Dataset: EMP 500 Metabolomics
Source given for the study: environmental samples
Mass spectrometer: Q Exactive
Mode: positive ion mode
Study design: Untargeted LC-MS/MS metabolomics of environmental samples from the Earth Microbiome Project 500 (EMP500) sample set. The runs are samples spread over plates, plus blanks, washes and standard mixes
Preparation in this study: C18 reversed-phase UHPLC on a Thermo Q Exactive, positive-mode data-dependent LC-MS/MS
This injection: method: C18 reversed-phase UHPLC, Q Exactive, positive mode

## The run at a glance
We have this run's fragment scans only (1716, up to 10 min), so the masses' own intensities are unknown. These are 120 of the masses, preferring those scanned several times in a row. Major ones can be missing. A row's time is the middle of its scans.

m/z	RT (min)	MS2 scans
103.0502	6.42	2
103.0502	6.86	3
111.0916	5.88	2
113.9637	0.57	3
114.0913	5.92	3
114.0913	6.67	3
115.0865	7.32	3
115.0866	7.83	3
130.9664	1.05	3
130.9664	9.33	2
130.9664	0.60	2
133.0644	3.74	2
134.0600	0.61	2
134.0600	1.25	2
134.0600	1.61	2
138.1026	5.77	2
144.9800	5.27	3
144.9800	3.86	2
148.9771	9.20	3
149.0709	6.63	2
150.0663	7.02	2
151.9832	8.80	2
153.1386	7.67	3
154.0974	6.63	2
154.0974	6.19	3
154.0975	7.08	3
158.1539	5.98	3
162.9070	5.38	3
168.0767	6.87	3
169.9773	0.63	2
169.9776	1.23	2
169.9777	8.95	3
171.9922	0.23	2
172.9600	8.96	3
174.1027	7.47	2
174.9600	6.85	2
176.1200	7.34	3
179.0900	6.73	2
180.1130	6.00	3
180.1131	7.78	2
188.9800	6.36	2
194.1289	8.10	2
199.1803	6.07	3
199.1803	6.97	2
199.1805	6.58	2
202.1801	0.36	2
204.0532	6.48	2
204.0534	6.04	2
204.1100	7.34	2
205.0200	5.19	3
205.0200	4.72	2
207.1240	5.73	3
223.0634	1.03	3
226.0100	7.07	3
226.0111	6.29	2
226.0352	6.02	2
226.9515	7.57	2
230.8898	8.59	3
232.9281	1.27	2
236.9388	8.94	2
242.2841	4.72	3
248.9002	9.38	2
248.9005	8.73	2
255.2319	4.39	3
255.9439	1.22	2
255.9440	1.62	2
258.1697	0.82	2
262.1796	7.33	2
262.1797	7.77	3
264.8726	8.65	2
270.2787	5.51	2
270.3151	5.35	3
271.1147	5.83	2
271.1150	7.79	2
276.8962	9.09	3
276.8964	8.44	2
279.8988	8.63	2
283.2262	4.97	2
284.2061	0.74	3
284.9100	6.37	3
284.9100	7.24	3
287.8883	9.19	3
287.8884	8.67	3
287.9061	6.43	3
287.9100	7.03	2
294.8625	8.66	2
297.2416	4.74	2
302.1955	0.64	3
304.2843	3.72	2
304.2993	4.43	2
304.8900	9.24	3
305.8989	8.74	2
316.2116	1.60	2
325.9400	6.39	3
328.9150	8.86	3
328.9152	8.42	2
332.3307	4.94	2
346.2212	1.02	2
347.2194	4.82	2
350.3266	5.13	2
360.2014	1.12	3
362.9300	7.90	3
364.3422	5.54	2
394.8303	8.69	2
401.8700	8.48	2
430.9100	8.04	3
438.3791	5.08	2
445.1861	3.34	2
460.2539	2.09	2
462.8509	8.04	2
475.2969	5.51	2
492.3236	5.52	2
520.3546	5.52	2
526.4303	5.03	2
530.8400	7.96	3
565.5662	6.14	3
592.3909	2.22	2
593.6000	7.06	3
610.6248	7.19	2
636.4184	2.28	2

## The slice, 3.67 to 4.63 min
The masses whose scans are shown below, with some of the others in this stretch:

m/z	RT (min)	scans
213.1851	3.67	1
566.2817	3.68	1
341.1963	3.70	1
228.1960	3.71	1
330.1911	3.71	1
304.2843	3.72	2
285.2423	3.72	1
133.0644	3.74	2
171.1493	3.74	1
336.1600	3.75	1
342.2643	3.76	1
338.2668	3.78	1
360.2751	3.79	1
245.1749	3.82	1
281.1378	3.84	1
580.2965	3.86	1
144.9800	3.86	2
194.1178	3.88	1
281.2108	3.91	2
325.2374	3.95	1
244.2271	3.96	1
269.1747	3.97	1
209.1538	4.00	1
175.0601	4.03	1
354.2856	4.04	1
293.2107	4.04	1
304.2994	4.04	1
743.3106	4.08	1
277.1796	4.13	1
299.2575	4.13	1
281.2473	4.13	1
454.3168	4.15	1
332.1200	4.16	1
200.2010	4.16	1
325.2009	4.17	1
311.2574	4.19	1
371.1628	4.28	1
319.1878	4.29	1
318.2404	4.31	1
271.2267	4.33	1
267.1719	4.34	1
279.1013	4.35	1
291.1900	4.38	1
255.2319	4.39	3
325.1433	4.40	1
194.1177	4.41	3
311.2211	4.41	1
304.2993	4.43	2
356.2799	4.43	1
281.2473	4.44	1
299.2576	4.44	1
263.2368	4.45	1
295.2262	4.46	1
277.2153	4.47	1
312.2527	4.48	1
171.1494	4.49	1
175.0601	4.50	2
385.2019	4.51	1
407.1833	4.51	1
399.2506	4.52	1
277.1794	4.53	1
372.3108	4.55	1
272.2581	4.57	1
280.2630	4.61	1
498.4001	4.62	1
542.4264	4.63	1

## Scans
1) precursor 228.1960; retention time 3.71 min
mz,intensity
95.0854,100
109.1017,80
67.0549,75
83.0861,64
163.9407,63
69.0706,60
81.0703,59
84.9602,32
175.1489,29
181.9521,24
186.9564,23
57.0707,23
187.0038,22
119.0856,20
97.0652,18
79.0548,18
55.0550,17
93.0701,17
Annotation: The ion is C13H26NO2+. Confidence 1.00.
Peaks: m/z 55.0550 C4H7+; m/z 57.0707 C4H9+; m/z 67.0549 C5H7+; m/z 69.0706 C5H9+; m/z 79.0548 C6H7+; m/z 81.0703 C6H9+; m/z 83.0861 C6H11+; m/z 93.0701 C7H9+; m/z 95.0854 C7H11+; m/z 97.0652 C6H9O+; m/z 109.1017 C8H13+; m/z 119.0856 C9H11+; m/z 175.1489 C13H19+ (loss of 2 H2O + NH3)

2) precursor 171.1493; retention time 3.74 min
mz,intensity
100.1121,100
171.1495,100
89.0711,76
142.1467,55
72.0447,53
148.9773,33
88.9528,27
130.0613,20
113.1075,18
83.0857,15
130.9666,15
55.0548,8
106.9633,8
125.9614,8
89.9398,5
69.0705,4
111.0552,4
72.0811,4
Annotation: C9H19N2O+; most likely C9H18N2O as [M+H]+. No structure assigned. Confidence 0.90.
Peaks: m/z 55.0548 C4H7+; m/z 69.0705 C5H9+; m/z 72.0447 C3H6NO+ (loss of C6H13N); m/z 83.0857 C6H11+ (loss of C3H8N2O); m/z 89.0711 C3H9N2O+ (loss of C6H10); m/z 100.1121 C6H14N+ (loss of C3H5NO); m/z 113.1075 C6H13N2+ (loss of C3H6O); m/z 171.1495 precursor
Possible structures for C9H18N2O [M+H]+ (probability): 0.33 3-Cyclohexyl-1,1-dimethylurea, CN(C)C(=O)NC1CCCCC1; 0.04 1-Cyclohexyl-3-ethylurea, CCNC(=O)NC1CCCCC1; 0.63 other

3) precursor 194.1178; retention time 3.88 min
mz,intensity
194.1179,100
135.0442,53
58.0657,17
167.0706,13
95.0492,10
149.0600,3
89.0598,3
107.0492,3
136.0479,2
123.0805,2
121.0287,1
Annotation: The ion is C11H16NO2+. Confidence 0.97.
Peaks: m/z 58.0657 C3H8N+; m/z 95.0492 C6H7O+ (loss of C5H9NO); m/z 107.0492 C7H7O+ (loss of C4H9NO); m/z 135.0442 C8H7O2+ (loss of C3H9N); m/z 149.0600 C9H9O2+ (loss of C2H7N); m/z 194.1179 precursor

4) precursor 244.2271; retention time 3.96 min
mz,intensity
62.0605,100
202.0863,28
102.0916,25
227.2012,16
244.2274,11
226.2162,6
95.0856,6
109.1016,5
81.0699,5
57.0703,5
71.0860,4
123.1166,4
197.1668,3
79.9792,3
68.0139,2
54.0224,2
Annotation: Lipid: NAE 12:0 (C14H29NO2, [M+H]+).
Peaks: m/z 57.0703 C4H9+; m/z 62.0605 C2H8NO+; m/z 71.0860 C5H11+; m/z 81.0699 C6H9+; m/z 95.0856 C7H11+; m/z 102.0916 C5H12NO+; m/z 109.1016 C8H13+; m/z 226.2162 C14H28NO+ (loss of H2O); m/z 227.2012 C14H27O2+ (loss of NH3); m/z 244.2274 precursor

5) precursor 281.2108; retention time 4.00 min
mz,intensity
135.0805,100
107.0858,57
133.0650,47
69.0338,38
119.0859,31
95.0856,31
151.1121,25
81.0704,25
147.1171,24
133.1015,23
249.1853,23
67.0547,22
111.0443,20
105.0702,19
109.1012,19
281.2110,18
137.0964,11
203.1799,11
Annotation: The ion is C17H29O3+. Confidence 0.97.
Peaks: m/z 67.0547 C5H7+; m/z 69.0338 C4H5O+; m/z 81.0704 C6H9+; m/z 95.0856 C7H11+; m/z 105.0702 C8H9+; m/z 107.0858 C8H11+; m/z 109.1012 C8H13+; m/z 111.0443 C6H7O2+; m/z 119.0859 C9H11+; m/z 133.0650 C9H9O+; m/z 133.1015 C10H13+; m/z 135.0805 C9H11O+; m/z 137.0964 C9H13O+; m/z 147.1171 C11H15+; m/z 151.1121 C10H15O+; m/z 203.1799 C15H23+ (loss of C2H6O3); m/z 249.1853 C16H25O2+ (loss of CH4O); m/z 281.2110 precursor

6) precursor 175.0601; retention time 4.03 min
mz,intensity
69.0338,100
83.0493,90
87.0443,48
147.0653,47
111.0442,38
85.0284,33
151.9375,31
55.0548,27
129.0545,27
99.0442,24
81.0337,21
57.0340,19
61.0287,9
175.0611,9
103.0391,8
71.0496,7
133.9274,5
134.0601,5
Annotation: The ion is C7H11O5+. Confidence 1.00.
Peaks: m/z 55.0548 C4H7+; m/z 57.0340 C3H5O+; m/z 61.0287 C2H5O2+; m/z 69.0338 C4H5O+; m/z 71.0496 C4H7O+; m/z 81.0337 C5H5O+ (loss of C2H6O4); m/z 83.0493 C5H7O+ (loss of C2H4O4); m/z 85.0284 C4H5O2+ (loss of C3H6O3); m/z 87.0443 C4H7O2+ (loss of C3H4O3); m/z 99.0442 C5H7O2+ (loss of C2H4O3); m/z 103.0391 C4H7O3+ (loss of C3H4O2); m/z 111.0442 C6H7O2+ (loss of CH2O2 + H2O); m/z 129.0545 C6H9O3+ (loss of CH2O2); m/z 147.0653 C6H11O4+ (loss of CO); m/z 175.0611 precursor

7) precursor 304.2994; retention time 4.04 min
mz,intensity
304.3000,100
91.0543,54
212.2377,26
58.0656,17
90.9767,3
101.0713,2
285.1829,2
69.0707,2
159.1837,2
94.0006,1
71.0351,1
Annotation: The ion is C21H38N+. Confidence 1.00.
Peaks: m/z 58.0656 C3H8N+; m/z 91.0543 C7H7+; m/z 212.2377 C14H30N+ (loss of C7H8); m/z 304.3000 precursor

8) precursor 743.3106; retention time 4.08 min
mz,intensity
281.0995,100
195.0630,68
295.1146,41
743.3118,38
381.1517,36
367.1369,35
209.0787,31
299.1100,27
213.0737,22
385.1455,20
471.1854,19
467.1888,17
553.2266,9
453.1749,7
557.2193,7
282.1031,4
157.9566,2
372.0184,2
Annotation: C33H52NaO17+; most likely C33H52O17 as [M+Na]+. No structure assigned. Confidence 0.99. Class: Carboxylic acids and derivatives.
Peaks: m/z 195.0630 C8H12NaO4+; m/z 209.0787 C9H14NaO4+; m/z 213.0737 C8H14NaO5+; m/z 281.0995 C12H18NaO6+; m/z 295.1146 C13H20NaO6+; m/z 299.1100 C12H20NaO7+; m/z 381.1517 C17H26NaO8+; m/z 557.2193 C24H38NaO13+; m/z 743.3118 precursor
Possible structures for C33H52O17 [M+Na]+ (probability): 0.16 COC(=O)CC(C)OC(=O)CC(C)OC(=O)CC(C)OC(=O)CC(C)OC(=O)CC(C)OC(=O)CC(C)OC(=O)CC(C)OC(=O)CC(C)O (in silico); 0.84 other

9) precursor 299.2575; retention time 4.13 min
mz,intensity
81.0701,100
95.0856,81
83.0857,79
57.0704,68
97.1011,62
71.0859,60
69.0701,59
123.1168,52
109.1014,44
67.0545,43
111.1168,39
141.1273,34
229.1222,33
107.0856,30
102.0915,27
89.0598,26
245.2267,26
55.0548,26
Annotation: The ion is C18H35O3+. Confidence 1.00. Class: Fatty Acyls.
Peaks: m/z 55.0548 C4H7+; m/z 57.0704 C4H9+; m/z 67.0545 C5H7+; m/z 69.0701 C5H9+; m/z 71.0859 C5H11+; m/z 81.0701 C6H9+; m/z 83.0857 C6H11+; m/z 95.0856 C7H11+; m/z 97.1011 C7H13+; m/z 107.0856 C8H11+; m/z 109.1014 C8H13+; m/z 111.1168 C8H15+; m/z 123.1168 C9H15+; m/z 141.1273 C9H17O+; m/z 245.2267 C18H29+ (loss of 3 H2O)

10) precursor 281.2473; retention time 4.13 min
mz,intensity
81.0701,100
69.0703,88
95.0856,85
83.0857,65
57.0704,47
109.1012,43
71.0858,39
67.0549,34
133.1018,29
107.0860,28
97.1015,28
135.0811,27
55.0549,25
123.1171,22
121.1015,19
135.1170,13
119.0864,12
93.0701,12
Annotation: The ion is C18H33O2+. Confidence 1.00.
Peaks: m/z 55.0549 C4H7+; m/z 57.0704 C4H9+; m/z 67.0549 C5H7+; m/z 69.0703 C5H9+; m/z 71.0858 C5H11+; m/z 81.0701 C6H9+; m/z 83.0857 C6H11+; m/z 93.0701 C7H9+; m/z 95.0856 C7H11+; m/z 97.1015 C7H13+; m/z 107.0860 C8H11+; m/z 109.1012 C8H13+; m/z 119.0864 C9H11+; m/z 121.1015 C9H13+; m/z 123.1171 C9H15+; m/z 133.1018 C10H13+; m/z 135.0811 C9H11O+; m/z 135.1170 C10H15+

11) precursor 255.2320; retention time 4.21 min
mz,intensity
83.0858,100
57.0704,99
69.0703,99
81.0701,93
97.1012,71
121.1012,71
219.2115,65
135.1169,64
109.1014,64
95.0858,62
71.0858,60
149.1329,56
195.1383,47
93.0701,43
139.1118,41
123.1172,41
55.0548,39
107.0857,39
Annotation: The ion is C16H31O2+. Confidence 1.00.
Peaks: m/z 55.0548 C4H7+; m/z 57.0704 C4H9+; m/z 69.0703 C5H9+; m/z 71.0858 C5H11+; m/z 81.0701 C6H9+; m/z 83.0858 C6H11+; m/z 93.0701 C7H9+; m/z 95.0858 C7H11+; m/z 97.1012 C7H13+; m/z 107.0857 C8H11+; m/z 109.1014 C8H13+; m/z 121.1012 C9H13+; m/z 123.1172 C9H15+; m/z 135.1169 C10H15+; m/z 139.1118 C9H15O+; m/z 219.2115 C16H27+ (loss of 2 H2O)

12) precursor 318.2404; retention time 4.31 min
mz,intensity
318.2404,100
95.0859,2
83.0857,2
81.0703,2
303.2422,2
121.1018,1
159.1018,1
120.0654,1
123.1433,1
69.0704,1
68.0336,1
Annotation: The ion is C18H33NNaO2+. Another ion of the same compound would help confirm this. Confidence 0.98.
Peaks: m/z 69.0704 C5H9+; m/z 81.0703 C6H9+; m/z 83.0857 C6H11+; m/z 95.0859 C7H11+; m/z 121.1018 C9H13+; m/z 318.2404 precursor

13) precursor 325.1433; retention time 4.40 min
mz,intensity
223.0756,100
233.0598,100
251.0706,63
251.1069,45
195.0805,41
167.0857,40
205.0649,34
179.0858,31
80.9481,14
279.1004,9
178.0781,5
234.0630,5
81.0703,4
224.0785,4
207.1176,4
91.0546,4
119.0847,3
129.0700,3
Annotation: C20H21O4+; most likely C20H20O4 as [M+H]+. No structure assigned. Confidence 0.97.
Peaks: m/z 81.0703 C6H9+; m/z 167.0857 C13H11+; m/z 179.0858 C14H11+; m/z 195.0805 C14H11O+; m/z 205.0649 C15H9O+; m/z 223.0756 C15H11O2+; m/z 251.0706 C16H11O3+ (loss of C4H10O); m/z 251.1069 C17H15O2+ (loss of C3H6O2); m/z 279.1004 C18H15O3+ (loss of C2H6O)
Possible structures for C20H20O4 [M+H]+ (probability): 0.34 diethyl (E)-2,3-diphenylbut-2-enedioate, CCOC(=O)C(=C(C(=O)OCC)c1ccccc1)c1ccccc1; 0.66 other

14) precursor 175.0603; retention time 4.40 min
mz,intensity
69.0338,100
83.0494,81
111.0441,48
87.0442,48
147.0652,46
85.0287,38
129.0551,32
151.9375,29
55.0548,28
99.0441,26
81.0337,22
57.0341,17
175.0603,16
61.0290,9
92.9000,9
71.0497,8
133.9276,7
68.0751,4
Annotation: The ion is C7H11O5+. Confidence 1.00.
Peaks: m/z 55.0548 C4H7+; m/z 57.0341 C3H5O+; m/z 61.0290 C2H5O2+; m/z 69.0338 C4H5O+; m/z 71.0497 C4H7O+; m/z 81.0337 C5H5O+ (loss of C2H6O4); m/z 83.0494 C5H7O+ (loss of C2H4O4); m/z 85.0287 C4H5O2+ (loss of C3H6O3); m/z 87.0442 C4H7O2+ (loss of C3H4O3); m/z 99.0441 C5H7O2+ (loss of C2H4O3); m/z 111.0441 C6H7O2+ (loss of CH2O2 + H2O); m/z 129.0551 C6H9O3+ (loss of CH2O2); m/z 147.0652 C6H11O4+ (loss of CO); m/z 175.0603 precursor

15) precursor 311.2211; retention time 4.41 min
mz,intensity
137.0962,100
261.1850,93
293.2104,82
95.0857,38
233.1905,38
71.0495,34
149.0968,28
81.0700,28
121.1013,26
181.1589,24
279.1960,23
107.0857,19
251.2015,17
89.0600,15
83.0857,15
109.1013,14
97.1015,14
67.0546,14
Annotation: The ion is C18H31O4+. Confidence 0.98.
Peaks: m/z 67.0546 C5H7+; m/z 71.0495 C4H7O+; m/z 81.0700 C6H9+; m/z 83.0857 C6H11+; m/z 95.0857 C7H11+; m/z 97.1015 C7H13+; m/z 107.0857 C8H11+; m/z 109.1013 C8H13+; m/z 121.1013 C9H13+; m/z 137.0962 C9H13O+; m/z 149.0968 C10H13O+; m/z 181.1589 C12H21O+; m/z 233.1905 C16H25O+ (loss of C2H6O3); m/z 251.2015 C16H27O2+ (loss of C2H4O2); m/z 261.1850 C17H25O2+; m/z 279.1960 C17H27O3+ (loss of CH4O); m/z 293.2104 C18H29O3+ (loss of H2O)

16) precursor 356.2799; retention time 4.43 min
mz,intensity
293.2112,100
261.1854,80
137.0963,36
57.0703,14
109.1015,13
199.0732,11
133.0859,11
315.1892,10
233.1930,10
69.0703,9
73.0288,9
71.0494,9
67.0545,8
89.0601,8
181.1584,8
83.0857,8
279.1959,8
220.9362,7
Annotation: C20H38NO4+; most likely C20H34O4 as [M+NH4]+. No structure assigned. Confidence 0.92.
Peaks: m/z 57.0703 C4H9+; m/z 67.0545 C5H7+; m/z 69.0703 C5H9+; m/z 71.0494 C4H7O+; m/z 73.0288 C3H5O2+; m/z 83.0857 C6H11+; m/z 109.1015 C8H13+; m/z 137.0963 C9H13O+; m/z 181.1584 C12H21O+; m/z 261.1854 C17H25O2+; m/z 279.1959 C17H27O3+; m/z 293.2112 C18H29O3+

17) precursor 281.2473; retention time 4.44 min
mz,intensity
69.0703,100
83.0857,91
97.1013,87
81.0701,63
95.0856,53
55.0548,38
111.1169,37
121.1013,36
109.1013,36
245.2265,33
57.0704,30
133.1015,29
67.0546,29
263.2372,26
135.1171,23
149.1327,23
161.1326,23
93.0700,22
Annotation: The ion is C18H33O2+. Confidence 1.00. Class: Fatty Acyls.
Peaks: m/z 55.0548 C4H7+; m/z 57.0704 C4H9+; m/z 67.0546 C5H7+; m/z 69.0703 C5H9+; m/z 81.0701 C6H9+; m/z 83.0857 C6H11+; m/z 93.0700 C7H9+; m/z 95.0856 C7H11+; m/z 97.1013 C7H13+; m/z 109.1013 C8H13+; m/z 111.1169 C8H15+; m/z 121.1013 C9H13+; m/z 133.1015 C10H13+; m/z 135.1171 C10H15+; m/z 149.1327 C11H17+; m/z 245.2265 C18H29+ (loss of 2 H2O); m/z 263.2372 C18H31O+ (loss of H2O)

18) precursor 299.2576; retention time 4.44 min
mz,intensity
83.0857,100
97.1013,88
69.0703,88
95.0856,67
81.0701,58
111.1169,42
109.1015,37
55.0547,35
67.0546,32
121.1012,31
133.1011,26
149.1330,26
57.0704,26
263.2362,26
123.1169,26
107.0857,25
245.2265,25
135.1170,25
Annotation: The ion is C18H35O3+. Confidence 1.00.
Peaks: m/z 55.0547 C4H7+; m/z 57.0704 C4H9+; m/z 67.0546 C5H7+; m/z 69.0703 C5H9+; m/z 81.0701 C6H9+; m/z 83.0857 C6H11+; m/z 95.0856 C7H11+; m/z 97.1013 C7H13+; m/z 107.0857 C8H11+; m/z 109.1015 C8H13+; m/z 111.1169 C8H15+; m/z 121.1012 C9H13+; m/z 123.1169 C9H15+; m/z 133.1011 C10H13+; m/z 135.1170 C10H15+; m/z 149.1330 C11H17+; m/z 245.2265 C18H29+ (loss of 3 H2O); m/z 263.2362 C18H31O+ (loss of 2 H2O)

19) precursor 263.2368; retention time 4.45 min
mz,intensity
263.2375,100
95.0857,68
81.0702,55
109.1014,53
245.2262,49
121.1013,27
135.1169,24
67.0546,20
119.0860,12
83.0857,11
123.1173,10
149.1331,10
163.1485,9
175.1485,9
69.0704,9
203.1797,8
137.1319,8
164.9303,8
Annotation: The ion is C18H31O+. Confidence 1.00.
Peaks: m/z 67.0546 C5H7+; m/z 69.0704 C5H9+; m/z 81.0702 C6H9+; m/z 83.0857 C6H11+; m/z 95.0857 C7H11+; m/z 109.1014 C8H13+; m/z 119.0860 C9H11+; m/z 121.1013 C9H13+; m/z 123.1173 C9H15+; m/z 135.1169 C10H15+; m/z 137.1319 C10H17+; m/z 149.1331 C11H17+; m/z 163.1485 C12H19+; m/z 175.1485 C13H19+ (loss of C5H12O); m/z 203.1797 C15H23+ (loss of C3H8O); m/z 245.2262 C18H29+ (loss of H2O); m/z 263.2375 precursor

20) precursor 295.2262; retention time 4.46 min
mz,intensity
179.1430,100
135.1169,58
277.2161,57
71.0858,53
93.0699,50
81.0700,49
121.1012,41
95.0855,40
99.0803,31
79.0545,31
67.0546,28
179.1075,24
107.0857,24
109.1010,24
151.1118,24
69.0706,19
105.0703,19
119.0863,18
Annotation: Lipid FA 18:3;O (C18H30O3, [M+H]+), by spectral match. Only the carbons, unsaturation and extra oxygens of the chain are known.
Peaks: m/z 67.0546 C5H7+; m/z 69.0706 C5H9+; m/z 71.0858 C5H11+; m/z 79.0545 C6H7+; m/z 81.0700 C6H9+; m/z 93.0699 C7H9+; m/z 95.0855 C7H11+; m/z 99.0803 C6H11O+; m/z 105.0703 C8H9+; m/z 107.0857 C8H11+; m/z 109.1010 C8H13+; m/z 119.0863 C9H11+; m/z 121.1012 C9H13+; m/z 135.1169 C10H15+; m/z 151.1118 C10H15O+; m/z 179.1430 C12H19O+; m/z 277.2161 C18H29O2+ (loss of H2O)

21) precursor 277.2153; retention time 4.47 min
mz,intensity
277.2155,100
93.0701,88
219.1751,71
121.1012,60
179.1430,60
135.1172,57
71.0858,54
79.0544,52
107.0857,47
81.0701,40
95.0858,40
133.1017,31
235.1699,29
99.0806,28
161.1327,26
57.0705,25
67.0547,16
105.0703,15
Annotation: Comes out with scan 20, and the two masses fit one molecule, C18H30O3, as [M+H]+ there and [M+H-H2O]+ here. The ion is then C18H29O2+.
Peaks: m/z 57.0705 C4H9+; m/z 67.0547 C5H7+; m/z 71.0858 C5H11+; m/z 79.0544 C6H7+; m/z 81.0701 C6H9+; m/z 93.0701 C7H9+; m/z 95.0858 C7H11+; m/z 99.0806 C6H11O+; m/z 105.0703 C8H9+; m/z 107.0857 C8H11+; m/z 121.1012 C9H13+; m/z 133.1017 C10H13+; m/z 135.1172 C10H15+; m/z 161.1327 C12H17+; m/z 179.1430 C12H19O+ (loss of C6H10O); m/z 219.1751 C15H23O+ (loss of C3H6O); m/z 235.1699 C15H23O2+ (loss of C3H6); m/z 277.2155 precursor

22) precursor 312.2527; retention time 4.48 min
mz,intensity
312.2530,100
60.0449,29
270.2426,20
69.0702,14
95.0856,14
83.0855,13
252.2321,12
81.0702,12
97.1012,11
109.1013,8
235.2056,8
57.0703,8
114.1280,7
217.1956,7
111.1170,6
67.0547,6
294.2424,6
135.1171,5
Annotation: Appears at about the same time as scan 20, and the two masses fit one molecule, C18H30O3, as [M+H]+ there and [M+NH4]+ here. The ion is then C18H34NO3+.
Peaks: m/z 57.0703 C4H9+; m/z 60.0449 C2H6NO+; m/z 67.0547 C5H7+; m/z 69.0702 C5H9+; m/z 81.0702 C6H9+; m/z 83.0855 C6H11+; m/z 95.0856 C7H11+; m/z 97.1012 C7H13+; m/z 109.1013 C8H13+; m/z 111.1170 C8H15+; m/z 114.1280 C7H16N+; m/z 135.1171 C10H15+; m/z 217.1956 C16H25+; m/z 235.2056 C16H27O+ (loss of C2H7NO2); m/z 252.2321 C16H30NO+ (loss of C2H4O2); m/z 270.2426 C16H32NO2+ (loss of C2H2O); m/z 294.2424 C18H32NO2+ (loss of H2O); m/z 312.2530 precursor

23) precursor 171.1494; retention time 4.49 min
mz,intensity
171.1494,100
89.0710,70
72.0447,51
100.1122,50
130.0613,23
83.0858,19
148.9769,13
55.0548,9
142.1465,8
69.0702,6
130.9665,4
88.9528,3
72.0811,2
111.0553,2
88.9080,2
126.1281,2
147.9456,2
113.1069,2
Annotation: C9H19N2O+; most likely C9H18N2O as [M+H]+. No structure assigned. Confidence 0.92.
Peaks: m/z 55.0548 C4H7+; m/z 69.0702 C5H9+; m/z 72.0447 C3H6NO+ (loss of C6H13N); m/z 83.0858 C6H11+ (loss of C3H8N2O); m/z 89.0710 C3H9N2O+ (loss of C6H10); m/z 100.1122 C6H14N+ (loss of C3H5NO); m/z 171.1494 precursor

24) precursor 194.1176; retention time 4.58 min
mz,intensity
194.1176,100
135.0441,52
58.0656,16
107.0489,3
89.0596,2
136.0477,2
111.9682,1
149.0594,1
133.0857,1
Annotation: C11H16NO2+; most likely C11H16NO2 as [M]+. No structure assigned. Confidence 0.88.
Peaks: m/z 58.0656 C3H8N+; m/z 107.0489 C7H7O+ (loss of C4H9NO); m/z 135.0441 C8H7O2+ (loss of C3H9N); m/z 194.1176 precursor
Possible structures for C11H16NO2 [M]+ (probability): 0.57 (4-carboxyphenyl)methyl-trimethylazanium, C[N+](C)(C)Cc1ccc(C(=O)O)cc1; 0.06 (3-carboxyphenyl)methyl-trimethylazanium, C[N+](C)(C)Cc1cccc(C(=O)O)c1; 0.37 other

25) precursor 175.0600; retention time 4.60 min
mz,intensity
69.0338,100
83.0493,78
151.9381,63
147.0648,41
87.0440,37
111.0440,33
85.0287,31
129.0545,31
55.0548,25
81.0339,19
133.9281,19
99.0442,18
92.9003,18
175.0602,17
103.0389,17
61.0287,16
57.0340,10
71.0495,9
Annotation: C7H11O5+; most likely C7H10O5 as [M+H]+. No structure assigned. Confidence 0.73.
Peaks: m/z 55.0548 C4H7+; m/z 57.0340 C3H5O+; m/z 61.0287 C2H5O2+; m/z 69.0338 C4H5O+; m/z 71.0495 C4H7O+; m/z 81.0339 C5H5O+ (loss of C2H6O4); m/z 83.0493 C5H7O+ (loss of C2H4O4); m/z 85.0287 C4H5O2+ (loss of C3H6O3); m/z 87.0440 C4H7O2+ (loss of C3H4O3); m/z 99.0442 C5H7O2+ (loss of C2H4O3); m/z 103.0389 C4H7O3+ (loss of C3H4O2); m/z 111.0440 C6H7O2+ (loss of CH2O2 + H2O); m/z 129.0545 C6H9O3+ (loss of CH2O2); m/z 147.0648 C6H11O4+ (loss of CO); m/z 175.0602 precursor
Possible structures (probability): 0.41 O=COC1COC2C(O)COC12 as [M+H]+; 0.06 [2-(3,4-dihydroxyoxolan-2-yl)-2-hydroxyethyl] formate, O=COCC(O)C1OCC(O)C1O as [M+H-H2O]+; 0.06 3,5,10,11-tetraoxatricyclo[6.2.1.02,6]undecan-7-ol, OC1C2COC(O2)C2OCOC12 as [M+H]+; 0.47 other

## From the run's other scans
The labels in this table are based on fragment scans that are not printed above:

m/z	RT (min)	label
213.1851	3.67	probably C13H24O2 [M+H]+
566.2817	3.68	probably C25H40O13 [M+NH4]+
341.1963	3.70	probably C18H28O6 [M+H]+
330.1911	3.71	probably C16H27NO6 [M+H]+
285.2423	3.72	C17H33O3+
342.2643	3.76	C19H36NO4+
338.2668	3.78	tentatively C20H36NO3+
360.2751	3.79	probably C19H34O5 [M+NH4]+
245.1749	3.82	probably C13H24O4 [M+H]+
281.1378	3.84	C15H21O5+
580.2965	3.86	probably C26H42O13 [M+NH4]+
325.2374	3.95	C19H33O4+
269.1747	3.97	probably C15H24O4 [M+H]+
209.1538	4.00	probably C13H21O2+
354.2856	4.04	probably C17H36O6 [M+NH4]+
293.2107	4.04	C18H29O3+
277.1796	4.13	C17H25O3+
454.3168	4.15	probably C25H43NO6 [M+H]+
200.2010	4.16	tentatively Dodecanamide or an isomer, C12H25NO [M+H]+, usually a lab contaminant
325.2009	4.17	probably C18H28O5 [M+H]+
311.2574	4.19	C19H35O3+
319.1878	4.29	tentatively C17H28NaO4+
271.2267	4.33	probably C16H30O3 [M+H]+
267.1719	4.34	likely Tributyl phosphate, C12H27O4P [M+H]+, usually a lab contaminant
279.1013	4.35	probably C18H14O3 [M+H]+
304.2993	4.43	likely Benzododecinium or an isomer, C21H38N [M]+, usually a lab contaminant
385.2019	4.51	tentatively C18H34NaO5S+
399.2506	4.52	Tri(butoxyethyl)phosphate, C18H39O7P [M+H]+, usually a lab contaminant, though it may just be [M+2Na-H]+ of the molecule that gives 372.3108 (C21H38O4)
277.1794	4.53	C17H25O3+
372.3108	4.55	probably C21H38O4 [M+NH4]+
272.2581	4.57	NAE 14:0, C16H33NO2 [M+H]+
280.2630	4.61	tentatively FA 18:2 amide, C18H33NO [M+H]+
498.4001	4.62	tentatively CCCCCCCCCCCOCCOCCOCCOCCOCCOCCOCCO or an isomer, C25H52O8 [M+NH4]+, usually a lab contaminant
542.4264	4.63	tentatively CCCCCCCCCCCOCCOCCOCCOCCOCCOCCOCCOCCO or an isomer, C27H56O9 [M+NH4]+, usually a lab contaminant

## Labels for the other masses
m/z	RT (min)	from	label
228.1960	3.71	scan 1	C13H26NO2+
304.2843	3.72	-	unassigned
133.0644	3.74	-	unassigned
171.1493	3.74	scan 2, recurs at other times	probably C9H18N2O [M+H]+ (perhaps background, or a peak's tail)
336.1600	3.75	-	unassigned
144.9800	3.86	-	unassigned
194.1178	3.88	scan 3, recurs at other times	C11H16NO2+ (perhaps background, or a peak's tail)
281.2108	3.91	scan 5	C17H29O3+
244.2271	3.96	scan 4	NAE 12:0, C14H29NO2 [M+H]+
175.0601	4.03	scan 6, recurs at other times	C7H11O5+ (perhaps background, or a peak's tail)
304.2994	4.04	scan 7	C21H38N+
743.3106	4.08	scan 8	probably C33H52O17 [M+Na]+
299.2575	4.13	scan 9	C18H35O3+
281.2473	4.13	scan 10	C18H33O2+
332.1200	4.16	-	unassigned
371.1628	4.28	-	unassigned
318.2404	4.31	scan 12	probably C18H33NNaO2+
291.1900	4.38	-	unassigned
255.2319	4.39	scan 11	C16H31O2+
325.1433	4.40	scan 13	probably C20H20O4 [M+H]+
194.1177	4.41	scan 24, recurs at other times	probably C11H16NO2 [M]+ (perhaps background, or a peak's tail)
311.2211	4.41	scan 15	C18H31O4+
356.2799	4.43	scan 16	probably C20H34O4 [M+NH4]+
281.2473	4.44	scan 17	C18H33O2+
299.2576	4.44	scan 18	C18H35O3+
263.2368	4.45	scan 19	C18H31O+
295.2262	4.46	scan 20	putatively FA 18:3;O, C18H30O3 [M+H]+
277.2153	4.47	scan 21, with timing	probably [M+H-H2O]+ of the molecule that gives 295.2262 (putatively FA 18:3;O)
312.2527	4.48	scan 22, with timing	probably [M+NH4]+ of the molecule that gives 295.2262 (putatively FA 18:3;O)
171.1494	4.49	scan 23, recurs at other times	probably C9H18N2O [M+H]+ (perhaps background, or a peak's tail)
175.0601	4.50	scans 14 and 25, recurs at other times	probably C7H10O5 [M+H]+ (perhaps background, or a peak's tail)
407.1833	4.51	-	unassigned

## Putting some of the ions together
- At 4.46 min, 3 masses probably come from one molecule, putatively FA 18:3;O (C18H30O3): 295.2262 [M+H]+, 312.2527 [M+NH4]+ and 277.2153 [M+H-H2O]+.